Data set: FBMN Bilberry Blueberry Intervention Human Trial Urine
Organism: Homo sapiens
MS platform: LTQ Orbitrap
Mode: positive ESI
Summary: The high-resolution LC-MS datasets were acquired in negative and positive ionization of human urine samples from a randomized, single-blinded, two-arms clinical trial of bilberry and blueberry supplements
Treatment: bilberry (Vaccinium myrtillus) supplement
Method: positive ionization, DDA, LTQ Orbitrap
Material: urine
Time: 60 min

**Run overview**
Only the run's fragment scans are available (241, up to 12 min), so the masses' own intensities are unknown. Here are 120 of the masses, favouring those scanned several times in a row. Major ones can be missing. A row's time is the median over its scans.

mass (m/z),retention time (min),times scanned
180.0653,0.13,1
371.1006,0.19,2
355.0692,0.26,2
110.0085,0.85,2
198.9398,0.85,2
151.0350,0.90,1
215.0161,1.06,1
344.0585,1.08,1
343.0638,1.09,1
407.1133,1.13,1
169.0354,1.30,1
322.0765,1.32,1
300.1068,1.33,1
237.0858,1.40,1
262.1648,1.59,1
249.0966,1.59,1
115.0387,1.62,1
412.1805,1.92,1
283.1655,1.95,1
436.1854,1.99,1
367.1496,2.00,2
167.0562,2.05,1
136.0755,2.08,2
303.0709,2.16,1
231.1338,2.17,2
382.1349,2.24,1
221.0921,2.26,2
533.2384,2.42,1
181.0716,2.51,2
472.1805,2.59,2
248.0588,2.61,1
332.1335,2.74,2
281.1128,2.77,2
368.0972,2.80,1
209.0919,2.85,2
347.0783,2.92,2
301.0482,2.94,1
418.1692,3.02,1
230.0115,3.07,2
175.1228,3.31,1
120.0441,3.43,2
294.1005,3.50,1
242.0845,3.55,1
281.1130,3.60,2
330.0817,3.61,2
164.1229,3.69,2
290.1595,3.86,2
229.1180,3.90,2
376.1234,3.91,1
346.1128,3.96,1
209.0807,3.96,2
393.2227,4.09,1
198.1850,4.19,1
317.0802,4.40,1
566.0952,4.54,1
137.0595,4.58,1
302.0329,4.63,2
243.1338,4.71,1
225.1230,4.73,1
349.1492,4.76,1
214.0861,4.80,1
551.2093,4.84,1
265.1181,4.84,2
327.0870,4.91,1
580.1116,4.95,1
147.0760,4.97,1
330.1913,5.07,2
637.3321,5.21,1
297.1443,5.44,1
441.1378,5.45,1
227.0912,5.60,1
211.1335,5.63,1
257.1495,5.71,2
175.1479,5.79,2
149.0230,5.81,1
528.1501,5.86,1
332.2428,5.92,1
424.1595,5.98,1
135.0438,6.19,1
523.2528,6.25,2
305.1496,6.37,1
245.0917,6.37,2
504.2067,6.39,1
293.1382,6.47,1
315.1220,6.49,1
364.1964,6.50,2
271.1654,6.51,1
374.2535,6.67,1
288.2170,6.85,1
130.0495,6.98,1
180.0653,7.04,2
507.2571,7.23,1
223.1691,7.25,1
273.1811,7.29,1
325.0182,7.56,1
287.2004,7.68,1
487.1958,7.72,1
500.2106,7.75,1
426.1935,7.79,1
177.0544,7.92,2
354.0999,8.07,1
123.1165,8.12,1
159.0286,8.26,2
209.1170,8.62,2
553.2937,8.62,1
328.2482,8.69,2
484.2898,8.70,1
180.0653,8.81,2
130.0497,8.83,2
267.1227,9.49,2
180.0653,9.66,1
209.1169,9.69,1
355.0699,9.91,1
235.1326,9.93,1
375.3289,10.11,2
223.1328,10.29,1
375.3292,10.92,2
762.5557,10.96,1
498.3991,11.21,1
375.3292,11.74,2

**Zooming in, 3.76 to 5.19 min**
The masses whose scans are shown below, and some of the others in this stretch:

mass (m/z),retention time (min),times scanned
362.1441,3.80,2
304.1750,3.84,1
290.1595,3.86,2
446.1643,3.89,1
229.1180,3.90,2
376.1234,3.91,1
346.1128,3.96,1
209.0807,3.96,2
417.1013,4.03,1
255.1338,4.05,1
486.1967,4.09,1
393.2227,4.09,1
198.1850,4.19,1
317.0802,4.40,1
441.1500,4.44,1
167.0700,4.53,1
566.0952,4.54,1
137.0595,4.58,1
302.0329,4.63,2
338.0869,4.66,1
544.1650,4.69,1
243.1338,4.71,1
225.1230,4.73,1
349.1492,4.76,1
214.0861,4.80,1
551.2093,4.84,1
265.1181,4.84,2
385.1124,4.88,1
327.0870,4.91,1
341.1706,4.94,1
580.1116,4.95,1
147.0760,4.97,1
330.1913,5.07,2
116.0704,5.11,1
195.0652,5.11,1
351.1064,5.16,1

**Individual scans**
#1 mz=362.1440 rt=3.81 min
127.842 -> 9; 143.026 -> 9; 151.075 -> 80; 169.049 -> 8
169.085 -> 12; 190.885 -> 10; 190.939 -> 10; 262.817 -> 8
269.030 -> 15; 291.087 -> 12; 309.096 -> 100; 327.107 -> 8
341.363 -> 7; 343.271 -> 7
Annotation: C15H24NO9+; most likely C15H20O9 as [M+NH4]+. No structure assigned. Confidence 0.73.
Peak assignments:
- 151.075 C9H11O2+
- 169.049 C8H9O4+ (C7H15NO5 lost)
- 169.085 C9H13O3+ (C6H11NO6 lost)
- 309.096 C15H17O7+ (2 H2O + NH3 lost)
- 327.107 C15H19O8+ (H2O + NH3 lost)

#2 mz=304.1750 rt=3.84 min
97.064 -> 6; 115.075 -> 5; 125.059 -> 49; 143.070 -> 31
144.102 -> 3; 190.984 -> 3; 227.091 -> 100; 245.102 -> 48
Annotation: Composition C14H26NO6+; not identified further. Confidence 1.00.
Peak assignments:
- 97.064 C6H9O+
- 115.075 C6H11O2+ (C8H15NO4 lost)
- 125.059 C7H9O2+ (C7H17NO4 lost)
- 143.070 C7H11O3+ (C7H15NO3 lost)
- 227.091 C11H15O5+
- 245.102 C11H17O6+ (C3H9N lost)

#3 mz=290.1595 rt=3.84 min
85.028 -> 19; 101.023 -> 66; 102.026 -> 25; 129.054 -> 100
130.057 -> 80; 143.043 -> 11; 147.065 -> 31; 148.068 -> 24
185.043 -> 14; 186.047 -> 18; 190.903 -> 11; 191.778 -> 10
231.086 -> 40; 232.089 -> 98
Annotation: Composition C13H24NO6+; not identified further. Some main peaks are unassigned, so the spectrum may be mixed.

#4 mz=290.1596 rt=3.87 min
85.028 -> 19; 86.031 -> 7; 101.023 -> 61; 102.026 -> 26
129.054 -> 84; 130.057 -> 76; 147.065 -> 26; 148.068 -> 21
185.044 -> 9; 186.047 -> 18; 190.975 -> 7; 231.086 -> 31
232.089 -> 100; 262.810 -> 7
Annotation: Composition C13H24NO6+; not identified further. Some main peaks are unassigned, so the spectrum may be mixed.

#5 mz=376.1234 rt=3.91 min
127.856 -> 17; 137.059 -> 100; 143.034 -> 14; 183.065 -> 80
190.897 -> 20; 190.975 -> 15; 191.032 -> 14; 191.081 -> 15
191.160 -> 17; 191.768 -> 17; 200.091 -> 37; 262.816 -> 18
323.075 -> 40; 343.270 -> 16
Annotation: Composition C15H22NO10+; not identified further. Confidence 0.96. Class: Organooxygen compounds.
Peak assignments:
- 137.059 C8H9O2+
- 183.065 C9H11O4+ (C6H11NO6 lost)
- 200.091 C9H14NO4+ (C6H8O6 lost)
- 323.075 C15H15O8+ (2 H2O + NH3 lost)

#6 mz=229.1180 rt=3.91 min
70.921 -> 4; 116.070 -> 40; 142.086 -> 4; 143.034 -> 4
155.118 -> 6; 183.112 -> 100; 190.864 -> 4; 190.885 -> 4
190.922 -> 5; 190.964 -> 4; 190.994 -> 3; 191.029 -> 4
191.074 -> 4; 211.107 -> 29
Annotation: C10H17N2O4+; most likely C10H16N2O4 as [M+H]+. No structure assigned. Confidence 0.86. Class: Carboxylic acids and derivatives.
Peak assignments:
- 116.070 C5H10NO2+ (C5H7NO2 lost)
- 155.118 C8H15N2O+ (C2H2O3 lost)
- 183.112 C9H15N2O2+ (CH2O2 lost)
- 211.107 C10H15N2O3+ (H2O lost)
Structure candidates for C10H16N2O4 [M+H]+, most likely first:
- Pyroglutamylvaline, CC(C)C(NC(=O)C1CCC(=O)N1)C(=O)O (0.29)
- 3-(3,6-dioxo-5-propan-2-ylpiperazin-2-yl)propanoic acid, CC(C)C1NC(=O)C(CCC(=O)O)NC1=O (0.11)
- something else (0.60)

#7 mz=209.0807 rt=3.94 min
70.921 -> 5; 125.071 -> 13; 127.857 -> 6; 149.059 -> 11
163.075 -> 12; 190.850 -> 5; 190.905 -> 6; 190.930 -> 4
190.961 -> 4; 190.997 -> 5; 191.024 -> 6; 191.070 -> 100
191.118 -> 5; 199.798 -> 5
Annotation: C11H13O4+; most likely C11H12O4 as [M+H]+. No structure assigned. Confidence 0.87.
Peak assignments:
- 149.059 C9H9O2+ (C2H4O2 lost)
- 163.075 C10H11O2+ (CH2O2 lost)
- 191.070 C11H11O3+ (H2O lost)

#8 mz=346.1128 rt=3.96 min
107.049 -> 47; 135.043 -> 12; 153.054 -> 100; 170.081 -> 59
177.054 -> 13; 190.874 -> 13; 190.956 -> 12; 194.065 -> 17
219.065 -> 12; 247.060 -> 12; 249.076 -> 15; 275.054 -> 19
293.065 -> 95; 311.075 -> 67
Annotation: Composition C14H20NO9+; not identified further. Confidence 0.99.
Peak assignments:
- 107.049 C7H7O+
- 135.043 C8H7O2+
- 153.054 C8H9O3+ (C6H11NO6 lost)
- 170.081 C8H12NO3+ (C6H8O6 lost)
- 177.054 C10H9O3+ (C4H11NO6 lost)
- 194.065 C6H12NO6+ (C8H8O3 lost)
- 219.065 C12H11O4+
- 247.060 C13H11O5+
- 249.076 C13H13O5+
- 275.054 C14H11O6+
- 293.065 C14H13O7+ (2 H2O + NH3 lost)
- 311.075 C14H15O8+ (H2O + NH3 lost)

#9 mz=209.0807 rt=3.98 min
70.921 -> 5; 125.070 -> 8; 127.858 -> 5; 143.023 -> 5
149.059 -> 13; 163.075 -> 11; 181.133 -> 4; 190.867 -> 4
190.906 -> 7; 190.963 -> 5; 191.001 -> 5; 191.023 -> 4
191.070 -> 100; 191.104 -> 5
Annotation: C11H13O4+; most likely C11H12O4 as [M+H]+. No structure assigned. Confidence 0.80.
Peak assignments:
- 149.059 C9H9O2+ (C2H4O2 lost)
- 163.075 C10H11O2+ (CH2O2 lost)
- 191.070 C11H11O3+ (H2O lost)

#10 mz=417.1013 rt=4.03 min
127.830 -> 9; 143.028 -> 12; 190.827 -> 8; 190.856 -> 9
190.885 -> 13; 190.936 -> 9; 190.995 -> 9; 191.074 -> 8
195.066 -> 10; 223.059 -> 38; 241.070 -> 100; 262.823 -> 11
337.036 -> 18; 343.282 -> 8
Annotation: Tentative composition C17H21O12+. This scan alone may not settle the call. Confidence 0.80.
Peak assignments:
- 223.059 C11H11O5+ (C6H10O7 lost)
- 241.070 C11H13O6+ (C6H8O6 lost)

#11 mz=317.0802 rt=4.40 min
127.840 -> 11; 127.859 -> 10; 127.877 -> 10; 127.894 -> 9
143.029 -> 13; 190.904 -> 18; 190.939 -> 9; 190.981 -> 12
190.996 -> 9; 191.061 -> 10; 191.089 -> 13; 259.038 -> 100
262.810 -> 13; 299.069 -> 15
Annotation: Losses from the precursor: H2O to 299.069. Tentative formulas, best first: C12H17N2O6S+ 0.21. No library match.

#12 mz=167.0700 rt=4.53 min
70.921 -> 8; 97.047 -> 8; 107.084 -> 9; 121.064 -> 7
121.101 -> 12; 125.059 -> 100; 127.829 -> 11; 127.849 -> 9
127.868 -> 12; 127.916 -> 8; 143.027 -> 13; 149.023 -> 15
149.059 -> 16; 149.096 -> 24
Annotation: C9H11O3+; most likely C9H10O3 as [M+H]+. No structure assigned. Confidence 0.90.
Peak assignments:
- 121.064 C8H9O+ (CH2O2 lost)
- 125.059 C7H9O2+ (C2H2O lost)
- 149.059 C9H9O2+ (H2O lost)

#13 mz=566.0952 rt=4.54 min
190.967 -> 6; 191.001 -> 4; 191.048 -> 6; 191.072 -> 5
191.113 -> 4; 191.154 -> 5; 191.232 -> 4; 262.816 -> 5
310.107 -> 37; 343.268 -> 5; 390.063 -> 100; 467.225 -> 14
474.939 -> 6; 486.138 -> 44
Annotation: Losses from the precursor: SO3 to 486.138, C6H8O6 to 390.063. Formula: undetermined. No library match.

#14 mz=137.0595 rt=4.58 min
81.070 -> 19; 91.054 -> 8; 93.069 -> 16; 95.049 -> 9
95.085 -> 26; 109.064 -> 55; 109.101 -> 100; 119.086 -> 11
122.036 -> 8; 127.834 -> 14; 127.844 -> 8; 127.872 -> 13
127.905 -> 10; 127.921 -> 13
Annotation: Composition C8H9O2+; not identified further. This scan alone may not settle the call. Some main peaks are unassigned, so the spectrum may be mixed.

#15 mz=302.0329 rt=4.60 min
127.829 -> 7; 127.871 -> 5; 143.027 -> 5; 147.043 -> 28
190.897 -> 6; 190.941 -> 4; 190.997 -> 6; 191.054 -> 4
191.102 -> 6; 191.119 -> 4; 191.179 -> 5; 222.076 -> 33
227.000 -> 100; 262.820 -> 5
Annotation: Losses from the precursor: C2H5NO2 to 227.000, SO3 to 222.076. Tentative formulas, best first: C11H12NO7S+ 0.74. The first would be C11H11NO7S as [M+H]+. Under C11H12NO7S+: fragments: 227.000 C9H7O5S+, 222.076 C11H12NO4+, 147.043 C9H7O2+. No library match.

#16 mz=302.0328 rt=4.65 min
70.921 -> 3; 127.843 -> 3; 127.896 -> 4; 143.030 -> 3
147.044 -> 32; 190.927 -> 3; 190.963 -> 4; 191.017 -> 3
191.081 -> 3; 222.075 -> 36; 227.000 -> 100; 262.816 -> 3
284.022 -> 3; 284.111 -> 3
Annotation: C11H12NO7S+; most likely C11H11NO7S as [M+H]+. No structure assigned. Confidence 0.96. Class: Carboxylic acids and derivatives.
Peak assignments:
- 147.044 C9H7O2+ (C2H5NO5S lost)
- 222.075 C11H12NO4+ (SO3 lost)
- 227.000 C9H7O5S+ (C2H5NO2 lost)
Structure candidates for C11H11NO7S [M+H]+, most likely first:
- 2-[[(E)-3-(3-sulfooxyphenyl)prop-2-enoyl]amino]acetic acid, O=C(O)CNC(=O)C=Cc1cccc(OS(=O)(=O)O)c1 (0.21)
- O=C(O)CNC(=O)C=Cc1ccc(OS(=O)(=O)O)cc1 (in silico) (0.11)
- something else (0.68)

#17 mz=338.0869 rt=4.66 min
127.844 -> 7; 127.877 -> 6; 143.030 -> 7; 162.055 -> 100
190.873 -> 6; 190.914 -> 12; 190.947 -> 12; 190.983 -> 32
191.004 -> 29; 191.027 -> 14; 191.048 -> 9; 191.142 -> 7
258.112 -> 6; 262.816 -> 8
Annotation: Tentative composition C15H16NO8+. This scan alone may not settle the call. Confidence 0.73.
Peak assignments:
- 162.055 C9H8NO2+ (C6H8O6 lost)

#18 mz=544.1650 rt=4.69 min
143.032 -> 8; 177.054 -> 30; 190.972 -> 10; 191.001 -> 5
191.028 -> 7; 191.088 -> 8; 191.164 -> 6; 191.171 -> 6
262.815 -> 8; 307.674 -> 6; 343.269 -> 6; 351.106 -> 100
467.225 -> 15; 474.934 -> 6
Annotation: Tentative composition C23H30NO14+. Confidence 0.76.
Peak assignments:
- 177.054 C10H9O3+
- 191.164 C10H23O3+
- 351.106 C17H19O8+ (C6H11NO6 lost)

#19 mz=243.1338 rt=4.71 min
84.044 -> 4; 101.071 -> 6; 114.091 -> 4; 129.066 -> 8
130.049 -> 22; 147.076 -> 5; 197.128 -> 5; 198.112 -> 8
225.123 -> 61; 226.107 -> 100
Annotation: C11H19N2O4+; most likely C11H18N2O4 as [M+H]+. No structure assigned. Confidence 0.88. Class: Carboxylic acids and derivatives.
Peak assignments:
- 84.044 C4H6NO+ (C7H13NO3 lost)
- 101.071 C4H9N2O+ (C7H10O3 lost)
- 129.066 C5H9N2O2+ (C6H10O2 lost)
- 130.049 C5H8NO3+ (C6H11NO lost)
- 147.076 C5H11N2O3+ (C6H8O lost)
- 197.128 C10H17N2O2+ (CH2O2 lost)
- 198.112 C10H16NO3+ (CH3NO lost)
- 225.123 C11H17N2O3+ (H2O lost)
- 226.107 C11H16NO4+ (NH3 lost)

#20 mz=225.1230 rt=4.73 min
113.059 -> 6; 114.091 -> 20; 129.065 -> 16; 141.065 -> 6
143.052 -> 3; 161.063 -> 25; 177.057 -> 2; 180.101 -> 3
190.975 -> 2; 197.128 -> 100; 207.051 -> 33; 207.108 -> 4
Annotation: Elutes with scan 19, and together they fit one molecule, C11H18N2O4, as [M+H]+ there and [M+H-H2O]+ here. The ion is then C11H17N2O3+.
Peak assignments:
- 113.059 C6H9O2+ (C5H8N2O lost)
- 114.091 C6H12NO+ (C5H5NO2 lost)
- 129.065 C5H9N2O2+ (C6H8O lost)
- 141.065 C6H9N2O2+ (C5H8O lost)
- 197.128 C10H17N2O2+ (CO lost)

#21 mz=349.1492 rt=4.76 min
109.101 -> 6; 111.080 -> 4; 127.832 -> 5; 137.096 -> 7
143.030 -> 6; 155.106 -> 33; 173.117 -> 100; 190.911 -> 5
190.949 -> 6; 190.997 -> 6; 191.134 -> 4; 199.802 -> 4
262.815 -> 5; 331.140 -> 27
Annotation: C15H25O9+; most likely C15H24O9 as [M+H]+. No structure assigned. Confidence 0.78.
Peak assignments:
- 109.101 C8H13+
- 111.080 C7H11O+
- 137.096 C9H13O+
- 155.106 C9H15O2+ (C6H10O7 lost)
- 173.117 C9H17O3+ (C6H8O6 lost)

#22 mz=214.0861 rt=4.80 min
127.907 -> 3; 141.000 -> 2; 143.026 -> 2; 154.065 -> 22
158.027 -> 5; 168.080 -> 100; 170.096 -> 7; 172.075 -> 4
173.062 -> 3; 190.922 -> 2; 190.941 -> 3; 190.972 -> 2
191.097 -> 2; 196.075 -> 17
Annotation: C13H12NO2+; most likely C13H11NO2 as [M+H]+. No structure assigned. Confidence 0.70.
Peak assignments:
- 154.065 C11H8N+ (C2H4O2 lost)
- 168.080 C12H10N+ (CH2O2 lost)
- 170.096 C12H12N+ (CO2 lost)
- 172.075 C11H10NO+ (C2H2O lost)
- 196.075 C13H10NO+ (H2O lost)

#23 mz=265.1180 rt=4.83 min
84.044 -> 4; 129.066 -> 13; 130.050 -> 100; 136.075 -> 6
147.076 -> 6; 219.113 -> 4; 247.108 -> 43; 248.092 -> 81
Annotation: Formula C13H16N2O4, ion [M+H]+. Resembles Phenylacetylglutamine (NC(=O)CCC(NC(=O)Cc1ccccc1)C(=O)O) but not peak for peak; possibly an isomer. Class: Organic acids and derivatives / Carboxylic acids and derivatives.
Peak assignments:
- 84.044 C4H6NO+ (C9H11NO3 lost)
- 129.066 C5H9N2O2+ (C8H8O2 lost)
- 130.050 C5H8NO3+ (C8H9NO lost)
- 136.075 C8H10NO+ (C5H7NO3 lost)
- 147.076 C5H11N2O3+ (C8H6O lost)
- 247.108 C13H15N2O3+ (H2O lost)
- 248.092 C13H14NO4+ (NH3 lost)

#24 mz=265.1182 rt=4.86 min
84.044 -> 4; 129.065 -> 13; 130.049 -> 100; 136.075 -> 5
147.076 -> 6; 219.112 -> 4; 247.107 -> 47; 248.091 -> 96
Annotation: Level 3: C13H16N2O4 | [M+H]+ | Phenylacetylglutamine or isomer | NC(=O)CCC(NC(=O)Cc1ccccc1)C(=O)O. Class: Carboxylic acids and derivatives.
Peak assignments:
- 84.044 C4H6NO+ (C9H11NO3 lost)
- 129.065 C5H9N2O2+ (C8H8O2 lost)
- 130.049 C5H8NO3+ (C8H9NO lost)
- 136.075 C8H10NO+ (C5H7NO3 lost)
- 147.076 C5H11N2O3+ (C8H6O lost)
- 247.107 C13H15N2O3+ (H2O lost)
- 248.091 C13H14NO4+ (NH3 lost)

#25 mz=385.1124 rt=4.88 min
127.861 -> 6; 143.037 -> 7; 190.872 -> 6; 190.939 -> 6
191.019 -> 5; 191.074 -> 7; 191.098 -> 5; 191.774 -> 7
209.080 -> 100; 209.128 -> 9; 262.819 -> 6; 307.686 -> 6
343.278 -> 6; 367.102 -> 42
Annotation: C17H21O10+; most likely C17H20O10 as [M+H]+. No structure assigned. Confidence 0.78.
Peak assignments:
- 209.080 C11H13O4+ (C6H8O6 lost)
- 367.102 C17H19O9+ (H2O lost)
Structure candidates for C17H20O10 [M+H]+, most likely first:
- O=C1CCC(Cc2cc(O)cc(OC3OC(C(=O)O)C(O)C(O)C3O)c2)O1 (0.04)
- O=C1CCC(Cc2ccc(OC3OC(C(=O)O)C(O)C(O)C3O)c(O)c2)O1 (0.04)
- O=C1CCC(Cc2ccc(O)c(OC3OC(C(=O)O)C(O)C(O)C3O)c2)O1 (0.04)
- COc1cc(C=CC(C)=O)c(O)cc1OC1OC(C(=O)O)C(O)C(O)C1O (0.04)
- something else (0.84)

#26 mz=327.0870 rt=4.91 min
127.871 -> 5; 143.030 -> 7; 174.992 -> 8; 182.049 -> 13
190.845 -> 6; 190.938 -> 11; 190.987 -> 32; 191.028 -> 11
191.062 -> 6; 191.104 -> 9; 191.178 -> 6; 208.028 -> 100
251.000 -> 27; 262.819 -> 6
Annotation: Tentative composition C13H20NaO6S+. This ion alone may not settle the call. Some main peaks are unassigned, so the spectrum may be mixed.

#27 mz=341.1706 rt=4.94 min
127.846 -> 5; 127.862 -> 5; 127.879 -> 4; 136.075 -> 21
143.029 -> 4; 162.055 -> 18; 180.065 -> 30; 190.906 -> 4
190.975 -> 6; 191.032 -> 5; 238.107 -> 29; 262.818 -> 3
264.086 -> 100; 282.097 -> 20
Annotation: C16H25N2O6+; most likely C16H24N2O6 as [M+H]+. No structure assigned. Confidence 0.79.
Peak assignments:
- 136.075 C8H10NO+
- 162.055 C9H8NO2+ (C7H17NO4 lost)
- 180.065 C9H10NO3+ (C7H15NO3 lost)
- 238.107 C12H16NO4+ (C4H9NO2 lost)
- 264.086 C13H14NO5+
- 282.097 C13H16NO6+ (C3H9N lost)

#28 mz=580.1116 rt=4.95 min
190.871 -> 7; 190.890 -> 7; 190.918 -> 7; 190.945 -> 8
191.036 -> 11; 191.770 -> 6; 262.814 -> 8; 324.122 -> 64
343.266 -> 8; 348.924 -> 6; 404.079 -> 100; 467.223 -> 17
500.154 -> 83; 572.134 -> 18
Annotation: Losses from the precursor: SO3 to 500.154, C6H8O6 to 404.079. Tentative formulas, best first: C25H26NO13S+ 0.18. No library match.

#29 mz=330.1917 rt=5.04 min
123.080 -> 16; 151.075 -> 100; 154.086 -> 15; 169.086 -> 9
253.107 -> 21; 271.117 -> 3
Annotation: Composition C16H28NO6+; not identified further. Confidence 1.00.
Peak assignments:
- 123.080 C8H11O+
- 151.075 C9H11O2+ (C7H17NO4 lost)
- 154.086 C8H12NO2+ (C8H16O4 lost)
- 169.086 C9H13O3+ (C7H15NO3 lost)
- 253.107 C13H17O5+

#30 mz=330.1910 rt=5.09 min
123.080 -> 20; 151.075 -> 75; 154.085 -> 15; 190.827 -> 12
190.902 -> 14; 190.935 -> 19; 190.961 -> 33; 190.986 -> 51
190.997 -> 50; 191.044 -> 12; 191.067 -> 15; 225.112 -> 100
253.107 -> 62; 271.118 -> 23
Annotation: Tentative composition C16H28NO6+. Confidence 0.79.
Peak assignments:
- 123.080 C8H11O+
- 151.075 C9H11O2+ (C7H17NO4 lost)
- 154.085 C8H12NO2+ (C8H16O4 lost)
- 225.112 C12H17O4+ (C4H11NO2 lost)
- 253.107 C13H17O5+
- 271.118 C13H19O6+ (C3H9N lost)

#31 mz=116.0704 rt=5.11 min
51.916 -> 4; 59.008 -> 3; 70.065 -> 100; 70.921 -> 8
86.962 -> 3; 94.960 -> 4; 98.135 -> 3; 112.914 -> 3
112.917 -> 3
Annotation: C5H10NO2+; most likely C5H9NO2 as [M+H]+. No structure assigned. Confidence 0.99. Class: Carboxylic acids and derivatives.
Peak assignments:
- 70.065 C4H8N+ (CH2O2 lost)
Structure candidates for C5H9NO2 [M+H]+, most likely first:
- Proline, O=C(O)C1CCCN1 (0.45)
- something else (0.55)

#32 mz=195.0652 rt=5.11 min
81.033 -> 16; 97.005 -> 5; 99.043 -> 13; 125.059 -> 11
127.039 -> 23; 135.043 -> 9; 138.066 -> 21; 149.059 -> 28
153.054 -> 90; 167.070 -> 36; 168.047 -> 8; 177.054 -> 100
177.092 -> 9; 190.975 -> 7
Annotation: C10H11O4+; most likely C10H10O4 as [M+H]+. No structure assigned. Confidence 0.77.
Peak assignments:
- 81.033 C5H5O+ (C5H6O3 lost)
- 99.043 C5H7O2+ (C5H4O2 lost)
- 125.059 C7H9O2+ (C3H2O2 lost)
- 127.039 C6H7O3+ (C4H4O lost)
- 135.043 C8H7O2+ (C2H4O2 lost)
- 149.059 C9H9O2+ (CH2O2 lost)
- 153.054 C8H9O3+ (C2H2O lost)
- 167.070 C9H11O3+ (CO lost)
- 177.054 C10H9O3+ (H2O lost)

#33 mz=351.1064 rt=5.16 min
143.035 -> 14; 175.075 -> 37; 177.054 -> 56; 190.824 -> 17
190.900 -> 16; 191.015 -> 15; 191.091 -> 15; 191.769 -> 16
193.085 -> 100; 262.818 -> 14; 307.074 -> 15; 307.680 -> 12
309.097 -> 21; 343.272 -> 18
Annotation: Losses from the precursor: C6H8O6 to 175.075. Tentative formulas, best first: C17H19O8+ 0.31. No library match.

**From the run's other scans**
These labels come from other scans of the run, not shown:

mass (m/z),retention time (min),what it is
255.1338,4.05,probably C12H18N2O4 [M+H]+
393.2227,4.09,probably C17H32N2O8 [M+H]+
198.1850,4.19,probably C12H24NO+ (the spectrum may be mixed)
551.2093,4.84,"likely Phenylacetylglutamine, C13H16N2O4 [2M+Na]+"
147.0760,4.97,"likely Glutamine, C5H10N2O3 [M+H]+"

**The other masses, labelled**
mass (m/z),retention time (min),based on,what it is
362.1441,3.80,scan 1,probably C15H20O9 [M+NH4]+
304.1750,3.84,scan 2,C14H26NO6+
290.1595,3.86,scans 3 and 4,probably C13H24NO6+ (the spectrum may be mixed)
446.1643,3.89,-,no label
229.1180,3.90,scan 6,probably C10H16N2O4 [M+H]+
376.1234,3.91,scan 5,C15H22NO10+
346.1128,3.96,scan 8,C14H20NO9+
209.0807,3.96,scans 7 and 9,probably C11H12O4 [M+H]+
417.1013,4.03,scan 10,tentatively C17H21O12+
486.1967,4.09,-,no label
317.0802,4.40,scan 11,no label
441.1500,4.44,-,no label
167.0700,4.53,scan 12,probably C9H10O3 [M+H]+
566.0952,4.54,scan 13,no label
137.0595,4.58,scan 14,probably C8H9O2+ (the spectrum may be mixed)
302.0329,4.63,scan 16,probably C11H11NO7S [M+H]+
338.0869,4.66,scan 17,tentatively C15H16NO8+
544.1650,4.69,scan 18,tentatively C23H30NO14+
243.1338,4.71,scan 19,probably C11H18N2O4 [M+H]+
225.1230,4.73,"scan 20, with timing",probably [M+H-H2O]+ of the molecule that gives 243.1338 (C11H18N2O4)
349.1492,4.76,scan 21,probably C15H24O9 [M+H]+
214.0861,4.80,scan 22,probably C13H11NO2 [M+H]+
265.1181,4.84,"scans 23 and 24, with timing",probably [M+H]+ of the molecule that gives 551.2093 (likely Phenylacetylglutamine)
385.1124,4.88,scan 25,probably C17H20O10 [M+H]+
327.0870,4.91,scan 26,tentatively C13H20NaO6S+ (the spectrum may be mixed)
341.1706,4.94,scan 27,probably C16H24N2O6 [M+H]+
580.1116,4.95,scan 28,no label
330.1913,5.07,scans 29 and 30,C16H28NO6+
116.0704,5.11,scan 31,probably C5H9NO2 [M+H]+
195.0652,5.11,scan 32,probably C10H10O4 [M+H]+
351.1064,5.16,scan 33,no label

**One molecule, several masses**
- At 4.71 min, 2 masses probably come from one molecule, C11H18N2O4: 243.1338 [M+H]+ and 225.1230 [M+H-H2O]+.
- At 4.84 min, 2 masses probably come from one molecule, likely Phenylacetylglutamine (C13H16N2O4): 551.2093 [2M+Na]+ and 265.1181 [M+H]+.